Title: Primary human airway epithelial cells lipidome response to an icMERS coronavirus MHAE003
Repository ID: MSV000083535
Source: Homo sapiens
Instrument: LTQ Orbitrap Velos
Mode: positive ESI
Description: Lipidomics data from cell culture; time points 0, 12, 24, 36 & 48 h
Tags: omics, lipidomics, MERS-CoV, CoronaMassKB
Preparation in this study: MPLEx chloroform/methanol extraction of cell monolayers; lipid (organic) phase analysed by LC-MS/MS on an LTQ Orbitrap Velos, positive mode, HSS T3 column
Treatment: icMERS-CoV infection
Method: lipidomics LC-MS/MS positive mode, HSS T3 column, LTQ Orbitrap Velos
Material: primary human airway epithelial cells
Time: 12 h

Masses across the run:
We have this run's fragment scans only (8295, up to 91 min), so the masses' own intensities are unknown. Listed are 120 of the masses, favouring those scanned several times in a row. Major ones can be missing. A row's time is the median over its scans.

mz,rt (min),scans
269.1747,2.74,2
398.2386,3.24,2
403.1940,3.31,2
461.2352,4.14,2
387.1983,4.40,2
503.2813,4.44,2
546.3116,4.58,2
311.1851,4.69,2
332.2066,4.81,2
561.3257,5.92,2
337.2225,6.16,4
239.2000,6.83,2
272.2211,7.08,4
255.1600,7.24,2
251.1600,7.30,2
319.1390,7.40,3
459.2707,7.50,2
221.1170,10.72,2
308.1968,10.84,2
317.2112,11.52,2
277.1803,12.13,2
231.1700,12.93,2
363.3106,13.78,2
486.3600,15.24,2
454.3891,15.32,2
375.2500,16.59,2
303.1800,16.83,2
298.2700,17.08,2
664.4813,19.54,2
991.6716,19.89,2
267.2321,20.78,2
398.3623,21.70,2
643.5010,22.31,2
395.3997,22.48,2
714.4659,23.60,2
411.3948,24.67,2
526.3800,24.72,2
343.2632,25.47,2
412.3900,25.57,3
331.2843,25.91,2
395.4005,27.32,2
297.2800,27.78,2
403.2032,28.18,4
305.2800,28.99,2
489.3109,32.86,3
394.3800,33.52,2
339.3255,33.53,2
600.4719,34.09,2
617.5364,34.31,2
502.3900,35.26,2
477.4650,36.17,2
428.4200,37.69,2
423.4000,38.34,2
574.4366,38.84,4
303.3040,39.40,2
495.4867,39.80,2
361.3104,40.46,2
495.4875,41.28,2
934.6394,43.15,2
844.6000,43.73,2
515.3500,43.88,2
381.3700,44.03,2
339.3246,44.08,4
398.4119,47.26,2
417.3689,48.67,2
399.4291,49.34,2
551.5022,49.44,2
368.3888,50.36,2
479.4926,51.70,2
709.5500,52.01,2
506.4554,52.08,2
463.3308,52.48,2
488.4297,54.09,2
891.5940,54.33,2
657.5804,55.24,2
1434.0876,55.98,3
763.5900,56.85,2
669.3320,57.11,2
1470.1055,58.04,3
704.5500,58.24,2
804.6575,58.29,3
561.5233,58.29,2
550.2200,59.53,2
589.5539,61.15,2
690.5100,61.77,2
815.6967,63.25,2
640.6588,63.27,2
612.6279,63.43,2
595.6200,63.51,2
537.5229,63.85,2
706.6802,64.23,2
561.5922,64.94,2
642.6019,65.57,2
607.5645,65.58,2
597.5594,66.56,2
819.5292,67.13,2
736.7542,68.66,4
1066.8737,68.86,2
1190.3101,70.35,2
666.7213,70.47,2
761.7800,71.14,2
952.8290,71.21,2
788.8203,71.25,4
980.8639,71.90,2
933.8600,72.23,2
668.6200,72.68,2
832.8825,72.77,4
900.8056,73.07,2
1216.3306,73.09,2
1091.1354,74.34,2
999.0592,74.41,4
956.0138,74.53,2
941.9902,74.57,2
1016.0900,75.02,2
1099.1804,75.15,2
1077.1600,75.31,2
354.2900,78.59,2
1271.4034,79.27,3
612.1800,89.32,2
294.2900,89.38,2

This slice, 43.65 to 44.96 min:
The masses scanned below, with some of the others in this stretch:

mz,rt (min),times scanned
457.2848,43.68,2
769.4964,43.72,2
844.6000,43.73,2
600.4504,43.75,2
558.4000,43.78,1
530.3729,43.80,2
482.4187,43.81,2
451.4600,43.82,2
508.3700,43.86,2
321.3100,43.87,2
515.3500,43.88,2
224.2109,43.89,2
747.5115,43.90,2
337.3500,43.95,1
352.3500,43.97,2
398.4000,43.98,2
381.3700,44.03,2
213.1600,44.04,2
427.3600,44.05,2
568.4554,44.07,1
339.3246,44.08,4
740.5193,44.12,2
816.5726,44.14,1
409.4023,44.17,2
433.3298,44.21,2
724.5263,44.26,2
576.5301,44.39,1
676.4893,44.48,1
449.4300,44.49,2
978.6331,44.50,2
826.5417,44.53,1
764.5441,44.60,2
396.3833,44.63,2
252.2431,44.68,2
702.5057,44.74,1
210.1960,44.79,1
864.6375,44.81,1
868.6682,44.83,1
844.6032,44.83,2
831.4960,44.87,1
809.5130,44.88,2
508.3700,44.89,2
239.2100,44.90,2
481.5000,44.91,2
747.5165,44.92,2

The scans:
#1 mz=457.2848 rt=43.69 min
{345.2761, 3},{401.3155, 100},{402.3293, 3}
Best ion formula, uncertain: C28H42O3P+. A better scan would help confirm this. Some main peaks are unassigned, so the spectrum may be mixed.

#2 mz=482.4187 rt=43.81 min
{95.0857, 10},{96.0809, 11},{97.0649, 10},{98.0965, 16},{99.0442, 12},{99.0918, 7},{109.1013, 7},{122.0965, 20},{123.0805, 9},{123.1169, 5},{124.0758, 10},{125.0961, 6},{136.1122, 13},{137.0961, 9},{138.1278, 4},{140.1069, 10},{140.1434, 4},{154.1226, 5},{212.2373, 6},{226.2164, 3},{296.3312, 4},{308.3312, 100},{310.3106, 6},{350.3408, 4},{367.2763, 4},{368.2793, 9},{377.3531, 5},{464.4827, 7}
Tentative formulas, best first: C29H56NO4+ 0.62. If C29H56NO4+: peaks explained: 368.2793 C21H38NO4+, 310.3106 C20H40NO+, 308.3312 C21H42N+, 212.2373 C14H30N+, 154.1226 C9H16NO+, 140.1434 C9H18N+, 140.1069 C8H14NO+, 137.0961 C9H13O+, 136.1122 C9H14N+, 125.0961 C8H13O+, 124.0758 C7H10NO+, 123.1169 C9H15+, 123.0805 C8H11O+, 122.0965 C8H12N+, 109.1013 C8H13+, 99.0442 C5H7O2+, 98.0965 C6H12N+, 97.0649 C6H9O+, 96.0809 C6H10N+, 95.0857 C7H11+.

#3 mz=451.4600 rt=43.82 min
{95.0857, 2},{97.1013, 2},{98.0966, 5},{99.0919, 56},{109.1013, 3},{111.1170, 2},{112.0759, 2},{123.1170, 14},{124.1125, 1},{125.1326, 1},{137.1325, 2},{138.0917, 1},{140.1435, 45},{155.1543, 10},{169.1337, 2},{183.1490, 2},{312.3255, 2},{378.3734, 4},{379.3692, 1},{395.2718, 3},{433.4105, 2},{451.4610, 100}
Best ion formula, uncertain: C29H59N2O+. Estimated probability 0.61.
Possible structures for C29H58N2O [M+H]+ (probability):
CCCCCCCCCCCCCCCCCCCC(=O)NC1CC(C)(C)NC(C)(C)C1 (in silico), p=16%
something else, p=84%
Peaks:
97.1013 C7H13+
98.0966 C6H12N+
99.0919 C5H11N2+
109.1013 C8H13+
111.1170 C8H15+
112.0759 C6H10NO+
123.1170 C9H15+
140.1435 C9H18N+
155.1543 C9H19N2+
169.1337 C9H17N2O+
183.1490 C10H19N2O+
378.3734 C25H48NO+ (loss of C4H11N)
451.4610 C29H59N2O+ (precursor)

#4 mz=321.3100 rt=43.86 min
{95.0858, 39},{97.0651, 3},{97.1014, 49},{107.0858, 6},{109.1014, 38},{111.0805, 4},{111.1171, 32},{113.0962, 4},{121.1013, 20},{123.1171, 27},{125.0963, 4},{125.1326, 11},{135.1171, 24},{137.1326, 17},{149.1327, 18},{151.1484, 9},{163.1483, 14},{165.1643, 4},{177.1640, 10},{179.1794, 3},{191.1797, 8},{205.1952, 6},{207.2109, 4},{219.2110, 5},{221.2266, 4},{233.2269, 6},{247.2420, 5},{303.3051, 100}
Small ions: 121.1013 C9H13+, 111.1171 C8H15+, 109.1014 C8H13+, 107.0858 C8H11+, 97.1014 C7H13+, 95.0858 C7H11+.

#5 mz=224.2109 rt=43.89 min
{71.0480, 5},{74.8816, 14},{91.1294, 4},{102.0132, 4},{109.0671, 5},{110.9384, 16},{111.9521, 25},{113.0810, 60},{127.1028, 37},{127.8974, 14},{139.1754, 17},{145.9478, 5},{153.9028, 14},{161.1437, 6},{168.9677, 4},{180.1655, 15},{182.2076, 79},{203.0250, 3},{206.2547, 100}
Best ion formula, uncertain: C13H26N3+. A better scan would help confirm this. Some main peaks are unassigned, so the spectrum may be mixed.

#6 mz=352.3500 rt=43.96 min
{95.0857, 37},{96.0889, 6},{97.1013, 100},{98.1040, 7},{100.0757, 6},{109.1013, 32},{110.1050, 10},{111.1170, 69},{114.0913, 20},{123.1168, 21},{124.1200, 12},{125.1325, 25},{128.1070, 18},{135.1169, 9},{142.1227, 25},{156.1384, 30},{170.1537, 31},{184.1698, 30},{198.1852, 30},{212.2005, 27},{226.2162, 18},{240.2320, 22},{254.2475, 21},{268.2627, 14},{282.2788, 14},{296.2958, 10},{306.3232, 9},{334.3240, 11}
Small ions: 135.1169 C10H15+, 125.1325 C9H17+, 123.1168 C9H15+, 111.1170 C8H15+, 109.1013 C8H13+, 97.1013 C7H13+, 95.0857 C7H11+.

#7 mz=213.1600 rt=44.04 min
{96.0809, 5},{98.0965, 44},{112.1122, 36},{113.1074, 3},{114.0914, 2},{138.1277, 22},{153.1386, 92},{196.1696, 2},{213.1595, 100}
Likely formula C11H20N2O2 ([M+H]+, ion C11H21N2O2+). Estimated probability 0.90.
Peaks:
96.0809 C6H10N+
98.0965 C6H12N+
112.1122 C7H14N+
138.1277 C9H16N+ (loss of C2H5NO2)
153.1386 C9H17N2+ (loss of C2H4O2)
213.1595 C11H21N2O2+ (precursor)

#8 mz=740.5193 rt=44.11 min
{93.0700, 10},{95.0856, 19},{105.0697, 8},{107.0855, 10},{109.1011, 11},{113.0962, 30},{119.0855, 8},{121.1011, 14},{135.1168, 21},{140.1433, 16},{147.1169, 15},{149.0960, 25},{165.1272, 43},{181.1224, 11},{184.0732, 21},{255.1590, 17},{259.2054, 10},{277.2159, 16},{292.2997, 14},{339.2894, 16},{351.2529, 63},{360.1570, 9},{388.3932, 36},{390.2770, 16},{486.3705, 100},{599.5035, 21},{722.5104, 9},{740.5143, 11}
The ion is C41H75NO8P+. Estimated probability 1.00. Likely class: Glycerophospholipids.
Peaks:
93.0700 C7H9+
95.0856 C7H11+
105.0697 C8H9+
107.0855 C8H11+
109.1011 C8H13+
113.0962 C7H13O+
119.0855 C9H11+
121.1011 C9H13+
135.1168 C10H15+
140.1433 C9H18N+
147.1169 C11H15+
149.0960 C10H13O+
165.1272 C11H17O+
181.1224 C11H17O2+
184.0732 C5H15NO4P+
255.1590 C14H23O4+
259.2054 C18H27O+
277.2159 C18H29O2+
292.2997 C20H38N+
339.2894 C21H39O3+
351.2529 C21H35O4+
360.1570 C16H27NO6P+
388.3932 C27H50N+
486.3705 C27H53NO4P+
599.5035 C39H67O4+
722.5104 C41H73NO7P+ (loss of H2O)
740.5143 C41H75NO8P+ (precursor)

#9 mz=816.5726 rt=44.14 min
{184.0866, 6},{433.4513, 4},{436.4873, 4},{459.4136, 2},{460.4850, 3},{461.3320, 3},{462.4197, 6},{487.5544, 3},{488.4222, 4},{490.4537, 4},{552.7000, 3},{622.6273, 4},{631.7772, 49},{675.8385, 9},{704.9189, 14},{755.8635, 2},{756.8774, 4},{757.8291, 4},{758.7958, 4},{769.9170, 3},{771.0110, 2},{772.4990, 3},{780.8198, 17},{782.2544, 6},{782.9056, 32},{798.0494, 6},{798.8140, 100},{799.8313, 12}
Best ion formula, uncertain: C44H83NO10P+. A better scan would help confirm this. Some main peaks are unassigned, so the spectrum may be mixed.

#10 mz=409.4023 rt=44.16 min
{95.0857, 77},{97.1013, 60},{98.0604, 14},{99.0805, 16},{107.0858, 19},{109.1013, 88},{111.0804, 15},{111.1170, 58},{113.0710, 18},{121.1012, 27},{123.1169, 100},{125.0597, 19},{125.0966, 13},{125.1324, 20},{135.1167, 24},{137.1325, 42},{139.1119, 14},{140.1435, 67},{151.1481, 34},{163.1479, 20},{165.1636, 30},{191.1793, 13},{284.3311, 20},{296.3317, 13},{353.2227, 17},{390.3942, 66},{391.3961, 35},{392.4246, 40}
Likely formula C27H52O2 ([M+H]+, ion C27H53O2+). Estimated probability 0.90.
Peaks:
95.0857 C7H11+
97.1013 C7H13+
99.0805 C6H11O+
107.0858 C8H11+
109.1013 C8H13+
111.0804 C7H11O+
111.1170 C8H15+
121.1012 C9H13+
123.1169 C9H15+
125.0966 C8H13O+
125.1324 C9H17+
135.1167 C10H15+
137.1325 C10H17+
139.1119 C9H15O+
151.1481 C11H19+
163.1479 C12H19+
165.1636 C12H21+
191.1793 C14H23+
391.3961 C27H51O+ (loss of H2O)

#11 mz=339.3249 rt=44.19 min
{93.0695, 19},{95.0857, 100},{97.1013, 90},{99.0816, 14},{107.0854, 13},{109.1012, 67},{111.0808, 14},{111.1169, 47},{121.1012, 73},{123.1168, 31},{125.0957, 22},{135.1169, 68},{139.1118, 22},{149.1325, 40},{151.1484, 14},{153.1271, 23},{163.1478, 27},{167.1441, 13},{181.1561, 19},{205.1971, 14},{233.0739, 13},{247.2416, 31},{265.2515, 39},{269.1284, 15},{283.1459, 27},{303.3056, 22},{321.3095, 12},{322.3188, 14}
The ion is C22H43O2+. Estimated probability 0.98.
Peaks:
93.0695 C7H9+
95.0857 C7H11+
97.1013 C7H13+
107.0854 C8H11+
109.1012 C8H13+
111.0808 C7H11O+
111.1169 C8H15+
121.1012 C9H13+
123.1168 C9H15+
125.0957 C8H13O+
135.1169 C10H15+
139.1118 C9H15O+
149.1325 C11H17+
151.1484 C11H19+
153.1271 C10H17O+
163.1478 C12H19+
167.1441 C11H19O+
265.2515 C18H33O+ (loss of C4H10O)
303.3056 C22H39+ (loss of 2 H2O)

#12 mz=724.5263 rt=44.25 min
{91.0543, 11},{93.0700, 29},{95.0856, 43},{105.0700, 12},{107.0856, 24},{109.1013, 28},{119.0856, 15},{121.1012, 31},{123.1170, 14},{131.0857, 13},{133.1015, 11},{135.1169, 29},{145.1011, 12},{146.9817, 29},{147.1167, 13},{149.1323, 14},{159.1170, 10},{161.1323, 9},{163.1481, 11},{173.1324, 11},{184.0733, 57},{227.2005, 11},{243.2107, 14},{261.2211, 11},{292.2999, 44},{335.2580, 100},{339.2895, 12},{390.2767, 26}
The ion is C41H75NO7P+. Estimated probability 0.99.
Peaks:
91.0543 C7H7+
93.0700 C7H9+
95.0856 C7H11+
105.0700 C8H9+
107.0856 C8H11+
109.1013 C8H13+
119.0856 C9H11+
121.1012 C9H13+
123.1170 C9H15+
131.0857 C10H11+
133.1015 C10H13+
135.1169 C10H15+
145.1011 C11H13+
147.1167 C11H15+
149.1323 C11H17+
159.1170 C12H15+
161.1323 C12H17+
163.1481 C12H19+
173.1324 C13H17+
184.0733 C5H15NO4P+
227.2005 C14H27O2+
243.2107 C18H27+
261.2211 C18H29O+
292.2999 C20H38N+
335.2580 C21H35O3+
339.2895 C21H39O3+
390.2767 C20H41NO4P+

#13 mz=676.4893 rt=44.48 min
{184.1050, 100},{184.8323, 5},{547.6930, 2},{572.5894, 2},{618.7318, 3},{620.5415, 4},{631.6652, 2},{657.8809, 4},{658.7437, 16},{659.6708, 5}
The ion is C36H71NO8P+. A better scan would help confirm this. Some main peaks are unassigned, so the spectrum may be mixed.

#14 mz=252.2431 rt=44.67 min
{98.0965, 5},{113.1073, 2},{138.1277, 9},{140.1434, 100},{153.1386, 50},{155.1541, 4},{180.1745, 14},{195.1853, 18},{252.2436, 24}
Likely formula C15H29N3 ([M+H]+, ion C15H30N3+). Estimated probability 0.98.
Peaks:
98.0965 C6H12N+
138.1277 C9H16N+
140.1434 C9H18N+
153.1386 C9H17N2+ (loss of C6H13N)
155.1541 C9H19N2+ (loss of C6H11N)
180.1745 C12H22N+ (loss of C3H8N2)
195.1853 C12H23N2+ (loss of C3H7N)
252.2436 C15H30N3+ (precursor)

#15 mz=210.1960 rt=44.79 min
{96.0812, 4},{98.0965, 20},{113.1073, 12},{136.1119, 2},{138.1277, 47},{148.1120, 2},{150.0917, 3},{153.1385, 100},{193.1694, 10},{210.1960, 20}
Likely formula C12H23N3 ([M+H]+, ion C12H24N3+). Estimated probability 0.85.
Peaks:
98.0965 C6H12N+
113.1073 C6H13N2+ (loss of C6H11N)
138.1277 C9H16N+ (loss of C3H8N2)
153.1385 C9H17N2+ (loss of C3H7N)
193.1694 C12H21N2+ (loss of NH3)
210.1960 C12H24N3+ (precursor)

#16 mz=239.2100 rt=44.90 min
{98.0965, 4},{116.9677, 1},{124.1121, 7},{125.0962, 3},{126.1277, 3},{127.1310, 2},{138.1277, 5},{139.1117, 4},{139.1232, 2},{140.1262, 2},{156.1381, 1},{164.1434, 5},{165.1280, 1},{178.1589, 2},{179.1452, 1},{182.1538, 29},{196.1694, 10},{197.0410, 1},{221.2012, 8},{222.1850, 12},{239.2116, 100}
The ion is C14H27N2O+. Estimated probability 0.95.
Peaks:
98.0965 C6H12N+
124.1121 C8H14N+
125.0962 C8H13O+
126.1277 C8H16N+
138.1277 C9H16N+
139.1117 C9H15O+
139.1232 C8H15N2+
164.1434 C11H18N+ (loss of C3H9NO)
178.1589 C12H20N+ (loss of C2H7NO)
182.1538 C11H20NO+ (loss of C3H7N)
196.1694 C12H22NO+ (loss of C2H5N)
221.2012 C14H25N2+ (loss of H2O)
222.1850 C14H24NO+ (loss of NH3)
239.2116 C14H27N2O+ (precursor)

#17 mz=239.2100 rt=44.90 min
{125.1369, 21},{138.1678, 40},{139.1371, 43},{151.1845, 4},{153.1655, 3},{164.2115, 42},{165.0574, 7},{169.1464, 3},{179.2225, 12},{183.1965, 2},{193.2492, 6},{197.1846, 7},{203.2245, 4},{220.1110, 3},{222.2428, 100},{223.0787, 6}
The ion is C14H27N2O+. A better scan would help confirm this. Some main peaks are unassigned, so the spectrum may be mixed.

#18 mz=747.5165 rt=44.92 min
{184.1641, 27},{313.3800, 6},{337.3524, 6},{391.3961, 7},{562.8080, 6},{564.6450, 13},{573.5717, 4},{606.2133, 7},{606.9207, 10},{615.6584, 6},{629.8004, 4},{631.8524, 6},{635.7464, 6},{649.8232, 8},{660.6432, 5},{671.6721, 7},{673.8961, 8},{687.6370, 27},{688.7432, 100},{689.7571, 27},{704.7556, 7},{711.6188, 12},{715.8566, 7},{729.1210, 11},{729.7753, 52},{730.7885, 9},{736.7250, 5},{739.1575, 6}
Best ion formula, uncertain: C40H76O10P+. This ion alone may not settle the call. Some main peaks are unassigned, so the spectrum may be mixed.

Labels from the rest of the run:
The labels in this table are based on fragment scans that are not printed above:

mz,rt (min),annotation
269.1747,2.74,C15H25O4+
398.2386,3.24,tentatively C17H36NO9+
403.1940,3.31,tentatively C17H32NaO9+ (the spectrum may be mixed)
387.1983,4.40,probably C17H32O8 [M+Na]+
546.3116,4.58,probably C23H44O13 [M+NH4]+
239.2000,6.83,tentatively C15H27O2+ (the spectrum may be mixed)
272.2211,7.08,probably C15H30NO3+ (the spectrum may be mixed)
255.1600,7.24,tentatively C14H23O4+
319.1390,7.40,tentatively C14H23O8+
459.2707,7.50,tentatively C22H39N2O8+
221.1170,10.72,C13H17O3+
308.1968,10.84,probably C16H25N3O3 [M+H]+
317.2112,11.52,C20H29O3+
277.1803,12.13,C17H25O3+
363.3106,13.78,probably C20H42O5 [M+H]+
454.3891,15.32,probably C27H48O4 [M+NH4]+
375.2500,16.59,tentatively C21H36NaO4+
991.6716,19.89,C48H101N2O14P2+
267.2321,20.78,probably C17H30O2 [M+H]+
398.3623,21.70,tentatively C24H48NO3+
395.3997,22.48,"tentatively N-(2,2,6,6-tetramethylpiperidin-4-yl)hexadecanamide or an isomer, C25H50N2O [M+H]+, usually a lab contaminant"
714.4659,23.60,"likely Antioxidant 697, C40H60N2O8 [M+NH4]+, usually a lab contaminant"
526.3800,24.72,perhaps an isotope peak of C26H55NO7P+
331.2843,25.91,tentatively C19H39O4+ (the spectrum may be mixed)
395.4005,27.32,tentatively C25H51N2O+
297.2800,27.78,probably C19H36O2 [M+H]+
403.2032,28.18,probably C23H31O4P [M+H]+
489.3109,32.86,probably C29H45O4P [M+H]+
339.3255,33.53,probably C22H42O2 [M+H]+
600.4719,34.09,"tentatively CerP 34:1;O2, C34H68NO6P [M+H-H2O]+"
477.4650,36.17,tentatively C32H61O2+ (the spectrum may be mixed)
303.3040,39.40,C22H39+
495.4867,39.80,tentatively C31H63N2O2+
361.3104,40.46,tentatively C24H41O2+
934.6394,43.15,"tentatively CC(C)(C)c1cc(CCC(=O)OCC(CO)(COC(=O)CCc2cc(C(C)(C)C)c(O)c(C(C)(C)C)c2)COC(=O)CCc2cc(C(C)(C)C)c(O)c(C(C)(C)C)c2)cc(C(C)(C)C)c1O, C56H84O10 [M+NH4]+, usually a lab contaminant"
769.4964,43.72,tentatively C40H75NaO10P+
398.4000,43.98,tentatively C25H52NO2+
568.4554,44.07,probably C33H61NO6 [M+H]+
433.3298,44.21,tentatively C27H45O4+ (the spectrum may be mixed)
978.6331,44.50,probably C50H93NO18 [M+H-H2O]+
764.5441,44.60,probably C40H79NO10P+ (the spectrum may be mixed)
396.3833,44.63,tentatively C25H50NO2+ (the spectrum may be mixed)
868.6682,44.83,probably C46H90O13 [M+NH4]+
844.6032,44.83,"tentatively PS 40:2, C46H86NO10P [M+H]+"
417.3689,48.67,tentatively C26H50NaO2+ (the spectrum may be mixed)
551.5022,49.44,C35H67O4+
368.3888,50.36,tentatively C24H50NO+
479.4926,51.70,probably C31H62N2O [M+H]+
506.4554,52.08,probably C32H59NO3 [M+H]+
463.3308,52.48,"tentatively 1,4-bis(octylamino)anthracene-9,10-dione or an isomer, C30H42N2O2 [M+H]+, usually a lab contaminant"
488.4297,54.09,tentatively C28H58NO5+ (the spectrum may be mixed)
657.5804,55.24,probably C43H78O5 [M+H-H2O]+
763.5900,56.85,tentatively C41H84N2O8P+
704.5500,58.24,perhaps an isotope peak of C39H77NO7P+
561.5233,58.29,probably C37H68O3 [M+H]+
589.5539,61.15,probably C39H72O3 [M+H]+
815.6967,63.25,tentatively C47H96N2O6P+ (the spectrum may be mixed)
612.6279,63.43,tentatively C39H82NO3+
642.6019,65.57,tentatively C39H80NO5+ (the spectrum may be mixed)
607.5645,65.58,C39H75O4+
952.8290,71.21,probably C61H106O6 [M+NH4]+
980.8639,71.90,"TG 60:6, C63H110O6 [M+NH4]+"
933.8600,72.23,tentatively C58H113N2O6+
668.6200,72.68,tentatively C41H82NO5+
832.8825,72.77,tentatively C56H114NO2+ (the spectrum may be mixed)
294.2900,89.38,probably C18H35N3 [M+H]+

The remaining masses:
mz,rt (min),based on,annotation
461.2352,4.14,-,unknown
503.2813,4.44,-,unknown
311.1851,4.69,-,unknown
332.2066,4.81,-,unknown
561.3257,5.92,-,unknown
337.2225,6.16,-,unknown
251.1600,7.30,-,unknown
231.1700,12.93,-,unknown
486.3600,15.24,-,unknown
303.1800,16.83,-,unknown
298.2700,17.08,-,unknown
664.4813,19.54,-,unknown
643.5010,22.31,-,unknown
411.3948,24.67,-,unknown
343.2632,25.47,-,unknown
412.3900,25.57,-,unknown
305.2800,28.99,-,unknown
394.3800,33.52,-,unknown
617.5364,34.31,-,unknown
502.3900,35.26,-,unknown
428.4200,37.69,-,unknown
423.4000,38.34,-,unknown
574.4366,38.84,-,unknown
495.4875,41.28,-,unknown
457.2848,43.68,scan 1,tentatively C28H42O3P+ (the spectrum may be mixed)
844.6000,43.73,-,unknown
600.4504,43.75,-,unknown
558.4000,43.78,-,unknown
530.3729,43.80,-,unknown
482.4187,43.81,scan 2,unknown
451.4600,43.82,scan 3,tentatively C29H59N2O+
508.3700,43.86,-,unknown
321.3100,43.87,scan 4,unknown
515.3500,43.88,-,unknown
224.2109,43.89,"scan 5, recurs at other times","tentatively C13H26N3+ (the spectrum may be mixed) (perhaps background, or a peak's tail)"
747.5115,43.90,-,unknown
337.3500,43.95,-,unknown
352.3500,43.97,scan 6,unknown
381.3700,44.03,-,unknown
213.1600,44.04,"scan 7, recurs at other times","probably C11H20N2O2 [M+H]+ (perhaps background, or a peak's tail)"
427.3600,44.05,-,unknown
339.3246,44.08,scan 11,C22H43O2+
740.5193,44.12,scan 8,C41H75NO8P+
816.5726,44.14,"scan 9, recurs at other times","tentatively C44H83NO10P+ (the spectrum may be mixed) (perhaps background, or a peak's tail)"
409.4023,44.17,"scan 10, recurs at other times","probably C27H52O2 [M+H]+ (perhaps background, or a peak's tail)"
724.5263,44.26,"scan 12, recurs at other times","C41H75NO7P+ (perhaps background, or a peak's tail)"
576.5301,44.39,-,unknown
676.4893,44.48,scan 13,probably C36H71NO8P+ (the spectrum may be mixed)
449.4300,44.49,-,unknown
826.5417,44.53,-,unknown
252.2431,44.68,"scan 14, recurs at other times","probably C15H29N3 [M+H]+ (perhaps background, or a peak's tail)"
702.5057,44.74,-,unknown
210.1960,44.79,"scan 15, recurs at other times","probably C12H23N3 [M+H]+ (perhaps background, or a peak's tail)"
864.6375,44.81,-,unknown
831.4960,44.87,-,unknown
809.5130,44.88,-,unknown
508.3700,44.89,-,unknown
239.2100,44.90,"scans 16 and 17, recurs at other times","C14H27N2O+ (perhaps background, or a peak's tail)"
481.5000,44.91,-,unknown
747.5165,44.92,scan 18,tentatively C40H76O10P+ (the spectrum may be mixed)
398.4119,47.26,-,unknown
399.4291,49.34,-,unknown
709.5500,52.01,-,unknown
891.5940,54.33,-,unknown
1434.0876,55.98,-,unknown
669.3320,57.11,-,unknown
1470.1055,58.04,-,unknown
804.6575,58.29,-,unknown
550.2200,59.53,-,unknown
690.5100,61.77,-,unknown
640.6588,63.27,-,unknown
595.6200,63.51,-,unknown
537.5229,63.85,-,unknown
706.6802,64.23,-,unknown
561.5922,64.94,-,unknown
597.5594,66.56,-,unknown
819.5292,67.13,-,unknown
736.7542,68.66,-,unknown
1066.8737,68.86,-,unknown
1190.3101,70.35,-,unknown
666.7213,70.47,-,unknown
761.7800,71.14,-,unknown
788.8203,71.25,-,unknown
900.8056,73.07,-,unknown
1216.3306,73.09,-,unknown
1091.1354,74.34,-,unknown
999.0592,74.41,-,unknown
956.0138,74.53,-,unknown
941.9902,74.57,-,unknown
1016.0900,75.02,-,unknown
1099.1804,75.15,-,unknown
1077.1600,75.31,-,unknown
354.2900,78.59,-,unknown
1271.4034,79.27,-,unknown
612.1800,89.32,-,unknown